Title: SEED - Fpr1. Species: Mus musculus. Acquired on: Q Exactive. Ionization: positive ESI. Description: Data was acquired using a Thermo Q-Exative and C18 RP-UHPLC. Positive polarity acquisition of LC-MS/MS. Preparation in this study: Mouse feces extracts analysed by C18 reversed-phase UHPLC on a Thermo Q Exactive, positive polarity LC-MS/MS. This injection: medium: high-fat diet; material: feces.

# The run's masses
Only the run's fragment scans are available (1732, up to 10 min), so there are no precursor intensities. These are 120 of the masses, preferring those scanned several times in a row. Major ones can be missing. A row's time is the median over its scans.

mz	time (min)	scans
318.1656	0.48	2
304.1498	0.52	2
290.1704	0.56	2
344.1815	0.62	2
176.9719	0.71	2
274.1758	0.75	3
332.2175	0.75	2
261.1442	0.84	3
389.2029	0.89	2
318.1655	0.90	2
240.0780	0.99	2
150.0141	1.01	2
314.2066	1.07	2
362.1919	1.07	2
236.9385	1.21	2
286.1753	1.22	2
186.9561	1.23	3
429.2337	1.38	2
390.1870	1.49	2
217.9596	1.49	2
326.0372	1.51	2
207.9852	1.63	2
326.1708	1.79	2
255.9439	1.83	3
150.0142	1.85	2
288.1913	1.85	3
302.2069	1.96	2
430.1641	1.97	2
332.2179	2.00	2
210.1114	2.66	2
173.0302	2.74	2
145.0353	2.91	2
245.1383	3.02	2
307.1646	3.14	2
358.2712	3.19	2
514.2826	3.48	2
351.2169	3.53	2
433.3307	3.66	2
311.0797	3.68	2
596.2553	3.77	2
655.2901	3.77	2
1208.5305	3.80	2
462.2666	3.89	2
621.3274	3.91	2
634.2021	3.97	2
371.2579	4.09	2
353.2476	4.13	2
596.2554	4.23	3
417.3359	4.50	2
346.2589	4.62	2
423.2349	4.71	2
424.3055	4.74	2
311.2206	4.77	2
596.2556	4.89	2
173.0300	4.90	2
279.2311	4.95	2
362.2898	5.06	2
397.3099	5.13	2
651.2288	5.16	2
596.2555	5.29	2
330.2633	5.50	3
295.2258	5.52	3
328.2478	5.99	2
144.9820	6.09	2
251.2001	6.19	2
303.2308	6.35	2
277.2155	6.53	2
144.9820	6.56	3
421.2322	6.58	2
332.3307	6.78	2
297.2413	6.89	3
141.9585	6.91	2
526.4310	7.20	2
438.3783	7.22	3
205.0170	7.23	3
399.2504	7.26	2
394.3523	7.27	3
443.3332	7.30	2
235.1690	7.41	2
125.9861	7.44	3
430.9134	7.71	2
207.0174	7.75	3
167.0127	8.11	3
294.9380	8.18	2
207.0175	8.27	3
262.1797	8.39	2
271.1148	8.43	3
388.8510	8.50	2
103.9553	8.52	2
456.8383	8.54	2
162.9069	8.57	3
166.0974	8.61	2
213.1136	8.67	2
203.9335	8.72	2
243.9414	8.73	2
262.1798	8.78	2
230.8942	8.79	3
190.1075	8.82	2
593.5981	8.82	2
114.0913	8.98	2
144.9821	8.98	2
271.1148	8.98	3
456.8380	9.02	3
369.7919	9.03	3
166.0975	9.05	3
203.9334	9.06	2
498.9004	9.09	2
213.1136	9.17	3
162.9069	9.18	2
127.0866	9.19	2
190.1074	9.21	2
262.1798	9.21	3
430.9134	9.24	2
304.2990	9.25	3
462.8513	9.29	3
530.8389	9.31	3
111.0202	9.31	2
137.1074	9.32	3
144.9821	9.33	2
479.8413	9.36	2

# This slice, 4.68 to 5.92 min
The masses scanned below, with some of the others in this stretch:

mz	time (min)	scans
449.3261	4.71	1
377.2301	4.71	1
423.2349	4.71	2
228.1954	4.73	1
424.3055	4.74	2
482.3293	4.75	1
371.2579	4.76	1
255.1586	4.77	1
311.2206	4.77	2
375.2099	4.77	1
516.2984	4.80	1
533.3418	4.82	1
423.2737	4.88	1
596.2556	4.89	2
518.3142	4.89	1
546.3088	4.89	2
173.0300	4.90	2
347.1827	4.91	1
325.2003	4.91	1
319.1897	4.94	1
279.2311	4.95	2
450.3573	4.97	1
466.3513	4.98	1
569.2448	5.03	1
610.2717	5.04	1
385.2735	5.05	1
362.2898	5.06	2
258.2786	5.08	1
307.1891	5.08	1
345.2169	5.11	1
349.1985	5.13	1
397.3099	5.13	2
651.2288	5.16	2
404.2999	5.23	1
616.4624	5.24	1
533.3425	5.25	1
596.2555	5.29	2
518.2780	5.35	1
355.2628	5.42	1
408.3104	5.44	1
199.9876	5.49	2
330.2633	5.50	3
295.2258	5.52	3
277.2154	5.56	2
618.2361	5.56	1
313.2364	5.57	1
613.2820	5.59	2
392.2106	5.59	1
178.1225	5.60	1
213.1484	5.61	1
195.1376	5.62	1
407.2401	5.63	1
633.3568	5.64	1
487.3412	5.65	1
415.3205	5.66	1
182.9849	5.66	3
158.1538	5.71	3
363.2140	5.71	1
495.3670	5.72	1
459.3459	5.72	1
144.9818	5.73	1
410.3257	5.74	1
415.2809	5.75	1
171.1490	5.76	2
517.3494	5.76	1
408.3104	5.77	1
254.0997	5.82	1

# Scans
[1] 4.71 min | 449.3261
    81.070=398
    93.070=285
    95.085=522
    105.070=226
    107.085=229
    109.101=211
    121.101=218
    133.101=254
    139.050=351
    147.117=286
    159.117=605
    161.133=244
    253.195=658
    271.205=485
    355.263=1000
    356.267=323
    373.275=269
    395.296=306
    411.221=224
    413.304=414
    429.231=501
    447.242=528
Composition C27H45O5+; not identified further. (p = 1.00).
Peak formulas, by exact mass: 413.304 C27H41O3+ loss of 2 H2O; 373.275 C24H37O3+ loss of C3H8O2; 355.263 C24H35O2+; 271.205 C19H27O+ loss of C8H18O4; 161.133 C12H17+; 159.117 C12H15+; 147.117 C11H15+; 133.101 C10H13+; 121.101 C9H13+; 109.101 C8H13+; 107.085 C8H11+; 105.070 C8H9+; 95.085 C7H11+; 93.070 C7H9+; 81.070 C6H9+

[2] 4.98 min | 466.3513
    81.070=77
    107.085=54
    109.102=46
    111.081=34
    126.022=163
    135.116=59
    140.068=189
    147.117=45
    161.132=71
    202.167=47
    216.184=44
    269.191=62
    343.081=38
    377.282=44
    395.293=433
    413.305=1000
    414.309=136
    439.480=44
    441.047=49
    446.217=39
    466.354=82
Likely formula C27H44O5 ([M+NH4]+, ion C27H48NO5+). (p = 0.89). Class: Steroids and steroid derivatives.
Peak formulas, by exact mass: 466.354 C27H48NO5+ precursor; 413.305 C27H41O3+ loss of 2 H2O + NH3; 395.293 C27H39O2+; 377.282 C27H37O+; 161.132 C12H17+; 147.117 C11H15+; 135.116 C10H15+; 109.102 C8H13+; 107.085 C8H11+; 81.070 C6H9+
Candidates for C27H44O5 [M+NH4]+, with the chance of each: 7beta,12alpha-Dihydroxy-3-oxo-5beta-cholestan-26-oic acid, CC(CCCC(C)C1CCC2C3C(O)CC4CC(=O)CCC4(C)C3CC(O)C12C)C(=O)O, p=13%; something else, p=87%

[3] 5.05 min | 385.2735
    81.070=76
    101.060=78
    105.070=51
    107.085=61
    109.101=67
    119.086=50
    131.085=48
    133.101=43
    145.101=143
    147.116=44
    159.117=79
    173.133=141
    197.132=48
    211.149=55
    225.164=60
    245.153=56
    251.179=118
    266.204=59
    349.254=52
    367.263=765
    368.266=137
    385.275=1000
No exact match. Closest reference: Muricholic acid, CC(CCC(=O)O)C1CCC2C3C(O)C(O)C4CC(O)CCC4(C)C3CCC12C ([M+H-2H2O]+ 373.2737), shifted by +12.0000 (+C). (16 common, 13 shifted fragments) Ion formula C25H37O3+. The link is tentative.
Peak formulas, by exact mass: 385.275 C25H37O3+ precursor; 367.263 C25H35O2+ loss of H2O; 349.254 C25H33O+ loss of 2 H2O; 245.153 C16H21O2+ loss of C9H16O; 225.164 C17H21+ loss of C8H16O3; 211.149 C16H19+ loss of C9H18O3; 197.132 C15H17+ loss of C10H20O3; 173.133 C13H17+; 159.117 C12H15+; 147.116 C11H15+; 145.101 C11H13+; 133.101 C10H13+; 131.085 C10H11+; 119.086 C9H11+; 109.101 C8H13+; 107.085 C8H11+; 105.070 C8H9+; 101.060 C5H9O2+; 81.070 C6H9+

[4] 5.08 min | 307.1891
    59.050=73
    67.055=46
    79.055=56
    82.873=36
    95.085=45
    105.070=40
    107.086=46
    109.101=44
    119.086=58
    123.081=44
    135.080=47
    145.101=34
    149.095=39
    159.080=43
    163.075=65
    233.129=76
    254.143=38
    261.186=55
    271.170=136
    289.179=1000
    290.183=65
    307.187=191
Tentative composition C18H27O4+. (p = 0.74).
Peak formulas, by exact mass: 307.187 C18H27O4+ precursor; 289.179 C18H25O3+ loss of H2O; 271.170 C18H23O2+ loss of 2 H2O; 261.186 C17H25O2+ loss of CH2O2; 163.075 C10H11O2+ loss of C8H16O2; 159.080 C11H11O+ loss of C7H16O3; 135.080 C9H11O+ loss of C9H16O3; 123.081 C8H11O+ loss of C10H16O3; 119.086 C9H11+ loss of C9H16O4; 109.101 C8H13+ loss of C10H14O4; 107.086 C8H11+; 95.085 C7H11+; 79.055 C6H7+; 67.055 C5H7+; 59.050 C3H7O+

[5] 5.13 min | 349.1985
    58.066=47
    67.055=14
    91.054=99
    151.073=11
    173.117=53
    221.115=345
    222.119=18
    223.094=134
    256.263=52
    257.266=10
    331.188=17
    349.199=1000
Likely formula C18H30O5 ([M+Na]+, ion C18H30NaO5+). (p = 0.98).
Peak formulas, by exact mass: 349.199 C18H30NaO5+ precursor; 331.188 C18H28NaO4+ loss of H2O; 223.094 C10H16NaO4+ loss of C8H14O; 221.115 C11H18NaO3+ loss of C7H12O2; 173.117 C9H17O3+ loss of C9H13NaO2; 91.054 C7H7+; 67.055 C5H7+

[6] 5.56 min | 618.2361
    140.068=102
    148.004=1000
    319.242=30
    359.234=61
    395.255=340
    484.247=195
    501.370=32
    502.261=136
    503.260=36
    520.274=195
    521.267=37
Tentatively 3-Sulfocholyltaurine, CC(CCC(=O)NCCS(=O)(=O)O)C1CCC2C3C(O)CC4CC(OS(=O)(=O)O)CCC4(C)C3CC(O)C12C or a related isomer (C26H45NO10S2, [M+Na]+). (p = 0.52). Class: Steroids and steroid derivatives.
Peak formulas, by exact mass: 140.068 C5H11NNaO2+
Candidates for C26H45NO10S2 [M+Na]+, with the chance of each: 3-Sulfocholyltaurine, CC(CCC(=O)NCCS(=O)(=O)O)C1CCC2C3C(O)CC4CC(OS(=O)(=O)O)CCC4(C)C3CC(O)C12C, p=14%; CC(CCC(=O)NCCS(=O)(=O)O)C1CCC2C3C(OS(=O)(=O)O)CC4CC(O)CCC4(C)C3CC(O)C12C, p=9%; CC(CCC(=O)NCCS(=O)(=O)O)C1CCC2C3C(OS(=O)(=O)O)C(O)C4CC(O)CCC4(C)C3CCC12C, p=7%; something else, p=70%

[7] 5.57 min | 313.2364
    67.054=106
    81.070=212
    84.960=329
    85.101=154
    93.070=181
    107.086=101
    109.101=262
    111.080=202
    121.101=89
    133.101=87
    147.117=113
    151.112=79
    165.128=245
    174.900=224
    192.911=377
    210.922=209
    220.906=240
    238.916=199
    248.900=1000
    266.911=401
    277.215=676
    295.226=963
Tentative composition C18H33O4+. (p = 0.72).
Peak formulas, by exact mass: 295.226 C18H31O3+ loss of H2O; 277.215 C18H29O2+ loss of 2 H2O; 165.128 C11H17O+ loss of C7H16O3; 151.112 C10H15O+ loss of C8H18O3; 147.117 C11H15+; 133.101 C10H13+; 121.101 C9H13+ loss of C9H20O4; 111.080 C7H11O+; 109.101 C8H13+; 107.086 C8H11+; 93.070 C7H9+; 85.101 C6H13+; 81.070 C6H9+; 67.054 C5H7+
Candidates for C18H32O4 [M+H]+, with the chance of each: CCCCCC(=O)CCCC(=O)CCCCCCCC(=O)O (in silico), p=9%; something else, p=91%

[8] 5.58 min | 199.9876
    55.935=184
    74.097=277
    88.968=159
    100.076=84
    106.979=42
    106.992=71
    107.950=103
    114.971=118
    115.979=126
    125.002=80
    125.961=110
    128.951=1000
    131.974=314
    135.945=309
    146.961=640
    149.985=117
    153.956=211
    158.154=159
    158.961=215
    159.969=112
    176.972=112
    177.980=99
Likely inorganic or metal-containing ion. (p = 0.80)

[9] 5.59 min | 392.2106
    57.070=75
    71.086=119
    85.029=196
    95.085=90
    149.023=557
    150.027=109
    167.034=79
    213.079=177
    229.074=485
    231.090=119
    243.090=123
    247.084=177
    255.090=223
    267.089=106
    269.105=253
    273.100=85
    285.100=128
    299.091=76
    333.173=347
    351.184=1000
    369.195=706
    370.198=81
Small ions: 95.085 C7H11+, 85.029 C4H5O2+, 71.086 C5H11+, 57.070 C4H9+.

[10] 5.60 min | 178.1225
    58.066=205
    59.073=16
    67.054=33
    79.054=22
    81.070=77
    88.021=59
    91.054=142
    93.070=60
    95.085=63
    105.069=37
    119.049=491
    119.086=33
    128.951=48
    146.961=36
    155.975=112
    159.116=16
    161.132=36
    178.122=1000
Likely formula C11H16NO ([M]+, ion C11H16NO+). (p = 0.85).
Peak formulas, by exact mass: 178.122 C11H16NO+ precursor; 119.086 C9H11+ loss of C2H5NO; 119.049 C8H7O+ loss of C3H9N; 105.069 C8H9+ loss of C3H7NO; 95.085 C7H11+ loss of C4H5NO; 93.070 C7H9+ loss of C4H7NO; 91.054 C7H7+ loss of C4H9NO; 81.070 C6H9+ loss of C5H7NO; 79.054 C6H7+ loss of C5H9NO; 67.054 C5H7+ loss of C6H9NO; 58.066 C3H8N+ loss of C8H8O
Candidates for C11H16NO [M]+, with the chance of each: (2-formylphenyl)methyl-trimethylazanium, C[N+](C)(C)Cc1ccccc1C=O, p=26%; trimethyl(phenacyl)azanium, C[N+](C)(C)CC(=O)c1ccccc1, p=14%; (3-formylphenyl)methyl-trimethylazanium, C[N+](C)(C)Cc1cccc(C=O)c1, p=12%; (4-formylphenyl)methyl-trimethylazanium, C[N+](C)(C)Cc1ccc(C=O)cc1, p=10%; something else, p=38%

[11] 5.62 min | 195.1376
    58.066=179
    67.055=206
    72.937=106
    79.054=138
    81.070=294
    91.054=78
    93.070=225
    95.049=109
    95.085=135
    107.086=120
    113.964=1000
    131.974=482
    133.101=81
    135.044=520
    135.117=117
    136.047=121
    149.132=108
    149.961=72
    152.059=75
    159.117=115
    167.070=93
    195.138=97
Composition C12H19O2+; not identified further.

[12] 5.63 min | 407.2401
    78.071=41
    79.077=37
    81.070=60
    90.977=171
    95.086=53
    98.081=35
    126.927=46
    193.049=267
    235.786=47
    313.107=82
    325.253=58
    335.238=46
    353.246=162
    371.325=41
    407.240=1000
Tentative composition C21H36NaO6+. A better scan would help confirm this.

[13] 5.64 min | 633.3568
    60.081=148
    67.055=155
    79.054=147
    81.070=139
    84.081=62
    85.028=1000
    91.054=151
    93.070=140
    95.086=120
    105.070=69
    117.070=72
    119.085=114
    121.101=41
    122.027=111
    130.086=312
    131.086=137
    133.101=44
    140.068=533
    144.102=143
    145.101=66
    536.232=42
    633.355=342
Small ions: 145.101 C11H13+, 144.102 C7H14NO2+, 131.086 C10H11+, 130.086 C6H12NO2+, 119.085 C9H11+, 117.070 C9H9+, 105.070 C8H9+, 95.086 C7H11+, 93.070 C7H9+, 91.054 C7H7+, 85.028 C4H5O2+, 84.081 C5H10N+, 81.070 C6H9+, 79.054 C6H7+, 67.055 C5H7+, 60.081 C3H10N+. Commonly read as 91.054 (benzyl or tropylium), 85.028 (the acylcarnitine marker), though other structures fit.

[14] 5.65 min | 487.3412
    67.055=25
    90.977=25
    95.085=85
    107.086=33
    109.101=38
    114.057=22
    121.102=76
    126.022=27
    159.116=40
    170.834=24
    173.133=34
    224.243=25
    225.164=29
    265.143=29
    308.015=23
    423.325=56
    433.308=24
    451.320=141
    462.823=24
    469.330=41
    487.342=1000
Composition C30H47O5+; not identified further. (p = 0.99).
Peak formulas, by exact mass: 487.342 C30H47O5+ precursor; 469.330 C30H45O4+ loss of H2O; 451.320 C30H43O3+ loss of 2 H2O; 433.308 C30H41O2+ loss of 3 H2O; 423.325 C29H43O2+ loss of CH2O2 + H2O; 265.143 C15H21O4+; 225.164 C17H21+; 173.133 C13H17+; 159.116 C12H15+; 121.102 C9H13+; 109.101 C8H13+; 107.086 C8H11+; 95.085 C7H11+; 67.055 C5H7+

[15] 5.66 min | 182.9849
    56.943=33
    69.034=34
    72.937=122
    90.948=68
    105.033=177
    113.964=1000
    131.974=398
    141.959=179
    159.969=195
Likely inorganic or metal-containing ion. (p = 0.80)

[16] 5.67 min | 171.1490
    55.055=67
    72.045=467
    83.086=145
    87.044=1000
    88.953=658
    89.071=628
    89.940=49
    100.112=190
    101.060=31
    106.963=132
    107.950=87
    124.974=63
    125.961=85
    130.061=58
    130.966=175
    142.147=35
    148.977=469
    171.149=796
Likely formula C9H18N2O ([M+H]+, ion C9H19N2O+). Some main peaks are unassigned, so the spectrum may be mixed.

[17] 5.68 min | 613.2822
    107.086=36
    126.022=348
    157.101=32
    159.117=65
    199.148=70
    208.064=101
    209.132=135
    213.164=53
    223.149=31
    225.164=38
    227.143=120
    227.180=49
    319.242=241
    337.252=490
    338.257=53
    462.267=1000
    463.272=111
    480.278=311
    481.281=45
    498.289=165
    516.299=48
Composition C26H49N2O10S2+; not identified further.

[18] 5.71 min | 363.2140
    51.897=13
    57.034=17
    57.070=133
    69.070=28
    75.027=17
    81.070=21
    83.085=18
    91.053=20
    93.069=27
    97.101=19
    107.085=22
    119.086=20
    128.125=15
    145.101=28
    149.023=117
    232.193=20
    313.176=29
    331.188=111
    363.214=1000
Likely formula C19H32O5 ([M+Na]+, ion C19H32NaO5+). (p = 0.82).
Peak formulas, by exact mass: 363.214 C19H32NaO5+ precursor; 331.188 C18H28NaO4+ loss of CH4O; 149.023 C8H5O3+; 145.101 C11H13+; 119.086 C9H11+; 107.085 C8H11+; 97.101 C7H13+; 93.069 C7H9+; 91.053 C7H7+; 83.085 C6H11+; 81.070 C6H9+; 69.070 C5H9+; 57.070 C4H9+; 57.034 C3H5O+

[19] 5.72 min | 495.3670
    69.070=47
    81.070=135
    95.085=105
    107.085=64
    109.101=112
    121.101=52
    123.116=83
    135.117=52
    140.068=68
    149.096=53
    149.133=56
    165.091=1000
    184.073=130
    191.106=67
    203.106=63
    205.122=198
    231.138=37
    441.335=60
Likely formula C29H50O6 ([M+H]+, ion C29H51O6+). (p = 0.92). Class: Prenol lipids.
Peak formulas, by exact mass: 441.335 C29H45O3+ loss of 3 H2O; 205.122 C13H17O2+; 203.106 C13H15O2+; 191.106 C12H15O2+; 165.091 C10H13O2+; 149.133 C11H17+; 149.096 C10H13O+; 135.117 C10H15+; 123.116 C9H15+; 121.101 C9H13+; 109.101 C8H13+; 107.085 C8H11+; 95.085 C7H11+; 81.070 C6H9+; 69.070 C5H9+

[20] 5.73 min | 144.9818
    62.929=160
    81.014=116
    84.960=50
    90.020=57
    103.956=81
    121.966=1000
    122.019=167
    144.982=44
Likely inorganic or metal-containing ion. (p = 0.80)

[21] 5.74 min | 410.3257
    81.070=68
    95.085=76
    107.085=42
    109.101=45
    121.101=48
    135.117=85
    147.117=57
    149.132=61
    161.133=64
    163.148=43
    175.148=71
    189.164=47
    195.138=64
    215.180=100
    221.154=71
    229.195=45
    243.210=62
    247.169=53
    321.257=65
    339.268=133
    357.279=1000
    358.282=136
[M+NH4]+ of C24H40O4: ChenoDeoxyCholic acid, CC(CCC(=O)O)C1CCC2C3C(O)CC4CC(O)CCC4(C)C3CCC12C, or an isomer much like it. (p = 0.91). Class: Steroids and steroid derivatives.
Peak formulas, by exact mass: 357.279 C24H37O2+ loss of 2 H2O + NH3; 339.268 C24H35O+; 321.257 C24H33+; 221.154 C14H21O2+ loss of C10H23NO2; 215.180 C16H23+; 195.138 C12H19O2+; 189.164 C14H21+; 175.148 C13H19+; 163.148 C12H19+; 161.133 C12H17+; 149.132 C11H17+; 147.117 C11H15+; 135.117 C10H15+; 121.101 C9H13+; 109.101 C8H13+; 107.085 C8H11+; 95.085 C7H11+; 81.070 C6H9+

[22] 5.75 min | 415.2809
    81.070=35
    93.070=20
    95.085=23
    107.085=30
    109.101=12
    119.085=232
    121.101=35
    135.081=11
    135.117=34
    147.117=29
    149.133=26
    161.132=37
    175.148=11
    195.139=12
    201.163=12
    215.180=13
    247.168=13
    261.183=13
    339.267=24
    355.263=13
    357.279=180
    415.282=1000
Comes out with scan 21, and the two masses fit one molecule, C24H40O4, as [M+NH4]+ there and [M+Na]+ here. From this scan alone: [M+Na]+ of C24H40O4; best candidate, uncertain: Deoxycholic acid, CC(CCC(=O)O)C1CCC2C3CCC4CC(O)CCC4(C)C3CC(O)C12C. (p = 0.64).
Peak formulas, by exact mass: 415.282 C24H40NaO4+ precursor; 357.279 C24H37O2+; 355.263 C24H35O2+; 261.183 C15H26NaO2+ loss of C9H14O2; 247.168 C16H23O2+ loss of C8H17NaO2; 215.180 C16H23+; 201.163 C15H21+; 195.139 C12H19O2+; 175.148 C13H19+; 161.132 C12H17+; 149.133 C11H17+; 147.117 C11H15+; 135.117 C10H15+; 135.081 C9H11O+; 121.101 C9H13+; 119.085 C9H11+; 109.101 C8H13+; 107.085 C8H11+; 95.085 C7H11+; 93.070 C7H9+; 81.070 C6H9+
Candidates for C24H40O4 [M+Na]+, with the chance of each: Deoxycholic acid, CC(CCC(=O)O)C1CCC2C3CCC4CC(O)CCC4(C)C3CC(O)C12C, p=64%; something else, p=36%

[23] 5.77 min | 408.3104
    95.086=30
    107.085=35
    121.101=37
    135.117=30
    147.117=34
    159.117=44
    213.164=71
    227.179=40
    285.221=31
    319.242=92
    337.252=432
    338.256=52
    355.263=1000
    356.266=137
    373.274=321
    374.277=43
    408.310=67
Tentatively 7alpha-hydroxy-3-oxo-5beta-cholan-24-oate, CC(CCC(=O)O)C1CCC2C3C(O)CC4CC(=O)CCC4(C)C3CCC12C or a related isomer (C24H38O4, [M+NH4]+). (p = 0.68). Class: Steroids and steroid derivatives.
Peak formulas, by exact mass: 408.310 C24H42NO4+ precursor; 373.274 C24H37O3+ loss of H2O + NH3; 355.263 C24H35O2+ loss of 2 H2O + NH3; 337.252 C24H33O+; 319.242 C24H31+; 213.164 C16H21+; 159.117 C12H15+

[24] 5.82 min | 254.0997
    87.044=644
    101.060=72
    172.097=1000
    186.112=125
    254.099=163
[M+Na]+ of C10H17NO5; best candidate, uncertain: 2-[acetyl(2-acetyloxyethyl)amino]ethyl acetate, CC(=O)OCCN(CCOC(C)=O)C(C)=O. (p = 0.65). Class: Carboxylic acids and derivatives.
Peak formulas, by exact mass: 254.099 C10H17NNaO5+ precursor; 186.112 C9H16NO3+ loss of CHNaO2; 172.097 C8H14NO3+ loss of C2H3NaO2; 101.060 C5H9O2+ loss of C5H8NNaO3; 87.044 C4H7O2+ loss of C6H10NNaO3
Candidates for C10H17NO5 [M+Na]+, with the chance of each: 2-[acetyl(2-acetyloxyethyl)amino]ethyl acetate, CC(=O)OCCN(CCOC(C)=O)C(C)=O, p=65%; something else, p=35%

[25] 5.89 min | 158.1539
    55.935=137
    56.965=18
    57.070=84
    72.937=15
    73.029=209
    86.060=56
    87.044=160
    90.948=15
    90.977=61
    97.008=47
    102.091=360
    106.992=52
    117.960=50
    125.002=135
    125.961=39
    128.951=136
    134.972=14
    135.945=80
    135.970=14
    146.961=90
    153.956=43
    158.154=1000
Likely formula C9H19NO ([M+H]+, ion C9H20NO+).

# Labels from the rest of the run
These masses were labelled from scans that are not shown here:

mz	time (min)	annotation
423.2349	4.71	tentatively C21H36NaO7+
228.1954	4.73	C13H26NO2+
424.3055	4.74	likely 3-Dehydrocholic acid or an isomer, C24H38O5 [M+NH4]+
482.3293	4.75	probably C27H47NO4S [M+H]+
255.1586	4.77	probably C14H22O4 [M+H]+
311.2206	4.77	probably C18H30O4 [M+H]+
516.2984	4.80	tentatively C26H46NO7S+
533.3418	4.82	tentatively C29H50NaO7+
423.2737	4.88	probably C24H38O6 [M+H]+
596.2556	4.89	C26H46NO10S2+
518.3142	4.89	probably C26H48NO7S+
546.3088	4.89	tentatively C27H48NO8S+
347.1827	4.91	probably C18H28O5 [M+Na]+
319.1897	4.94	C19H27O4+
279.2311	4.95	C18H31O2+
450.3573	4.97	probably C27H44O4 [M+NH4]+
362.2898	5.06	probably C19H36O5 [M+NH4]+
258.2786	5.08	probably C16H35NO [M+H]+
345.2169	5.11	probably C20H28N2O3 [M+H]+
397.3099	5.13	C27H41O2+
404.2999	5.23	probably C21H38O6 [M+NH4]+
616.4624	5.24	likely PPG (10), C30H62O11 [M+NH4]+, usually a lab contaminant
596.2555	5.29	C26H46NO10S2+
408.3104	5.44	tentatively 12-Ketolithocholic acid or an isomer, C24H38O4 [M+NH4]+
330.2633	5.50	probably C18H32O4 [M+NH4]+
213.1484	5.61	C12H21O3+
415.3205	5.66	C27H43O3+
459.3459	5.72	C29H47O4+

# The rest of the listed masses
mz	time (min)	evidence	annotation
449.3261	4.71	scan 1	C27H45O5+
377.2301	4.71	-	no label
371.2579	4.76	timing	probably [M+H-2H2O]+ of the molecule that gives 424.3055 (likely 3-Dehydrocholic acid or an isomer)
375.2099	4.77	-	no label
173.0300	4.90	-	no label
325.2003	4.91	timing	probably [M+H]+ of the molecule that gives 347.1827 (C18H28O5)
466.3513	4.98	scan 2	probably C27H44O5 [M+NH4]+
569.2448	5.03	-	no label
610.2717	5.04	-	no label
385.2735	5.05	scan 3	C25H37O3+
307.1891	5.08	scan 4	tentatively C18H27O4+
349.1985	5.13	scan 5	probably C18H30O5 [M+Na]+
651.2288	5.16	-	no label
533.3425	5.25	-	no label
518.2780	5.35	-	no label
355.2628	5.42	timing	probably [M+H-2H2O]+ of the molecule that gives 408.3104 (tentatively 12-Ketolithocholic acid or an isomer)
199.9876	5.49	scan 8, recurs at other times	probably an inorganic or metal-containing ion (perhaps background, or a peak's tail)
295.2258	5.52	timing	probably [M+H-H2O]+ of the molecule that gives 330.2633 (C18H32O4)
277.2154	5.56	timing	probably [M+H-2H2O]+ of the molecule that gives 330.2633 (C18H32O4)
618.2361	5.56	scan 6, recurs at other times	tentatively 3-Sulfocholyltaurine or an isomer, C26H45NO10S2 [M+Na]+ (perhaps background, or a peak's tail)
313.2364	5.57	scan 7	tentatively C18H33O4+
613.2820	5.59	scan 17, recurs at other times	probably C26H49N2O10S2+ (perhaps background, or a peak's tail)
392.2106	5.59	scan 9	no label
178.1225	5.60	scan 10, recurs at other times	probably C11H16NO [M]+ (perhaps background, or a peak's tail)
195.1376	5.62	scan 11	probably C12H19O2+
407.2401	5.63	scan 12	tentatively C21H36NaO6+
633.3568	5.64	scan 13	no label
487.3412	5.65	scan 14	C30H47O5+
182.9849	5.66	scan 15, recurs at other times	probably an inorganic or metal-containing ion (perhaps background, or a peak's tail)
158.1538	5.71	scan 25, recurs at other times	probably C9H19NO [M+H]+ (perhaps background, or a peak's tail)
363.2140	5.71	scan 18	probably C19H32O5 [M+Na]+
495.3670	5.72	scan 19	probably C29H50O6 [M+H]+
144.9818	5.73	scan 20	probably an inorganic or metal-containing ion
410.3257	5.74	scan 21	ChenoDeoxyCholic acid or an isomer, C24H40O4 [M+NH4]+
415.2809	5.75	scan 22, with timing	tentatively Deoxycholic acid, C24H40O4 [M+Na]+, though it may just be [M+Na]+ of the molecule that gives 410.3257 (ChenoDeoxyCholic acid or an isomer)
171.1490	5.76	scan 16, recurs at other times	probably C9H18N2O [M+H]+ (the spectrum may be mixed) (perhaps background, or a peak's tail)
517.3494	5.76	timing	probably [M+Na]+ of the molecule that gives 495.3670 (C29H50O6)
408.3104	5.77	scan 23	tentatively 7alpha-hydroxy-3-oxo-5beta-cholan-24-oate or an isomer, C24H38O4 [M+NH4]+
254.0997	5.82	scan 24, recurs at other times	tentatively 2-[acetyl(2-acetyloxyethyl)amino]ethyl acetate, C10H17NO5 [M+Na]+, usually a lab contaminant (perhaps background, or a peak's tail)

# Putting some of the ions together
- At 4.74 min, 2 masses probably come from one molecule, likely 3-Dehydrocholic acid or an isomer (C24H38O5): 424.3055 [M+NH4]+ and 371.2579 [M+H-2H2O]+.
- At 4.91 min, 2 masses probably come from one molecule, C18H28O5: 347.1827 [M+Na]+ and 325.2003 [M+H]+.
- At 5.44 min, 2 masses probably come from one molecule, tentatively 12-Ketolithocholic acid or an isomer (C24H38O4): 408.3104 [M+NH4]+ and 355.2628 [M+H-2H2O]+.
- At 5.50 min, 3 masses probably come from one molecule, C18H32O4: 330.2633 [M+NH4]+, 295.2258 [M+H-H2O]+ and 277.2154 [M+H-2H2O]+.
- At 5.72 min, 2 masses probably come from one molecule, C29H50O6: 495.3670 [M+H]+ and 517.3494 [M+Na]+.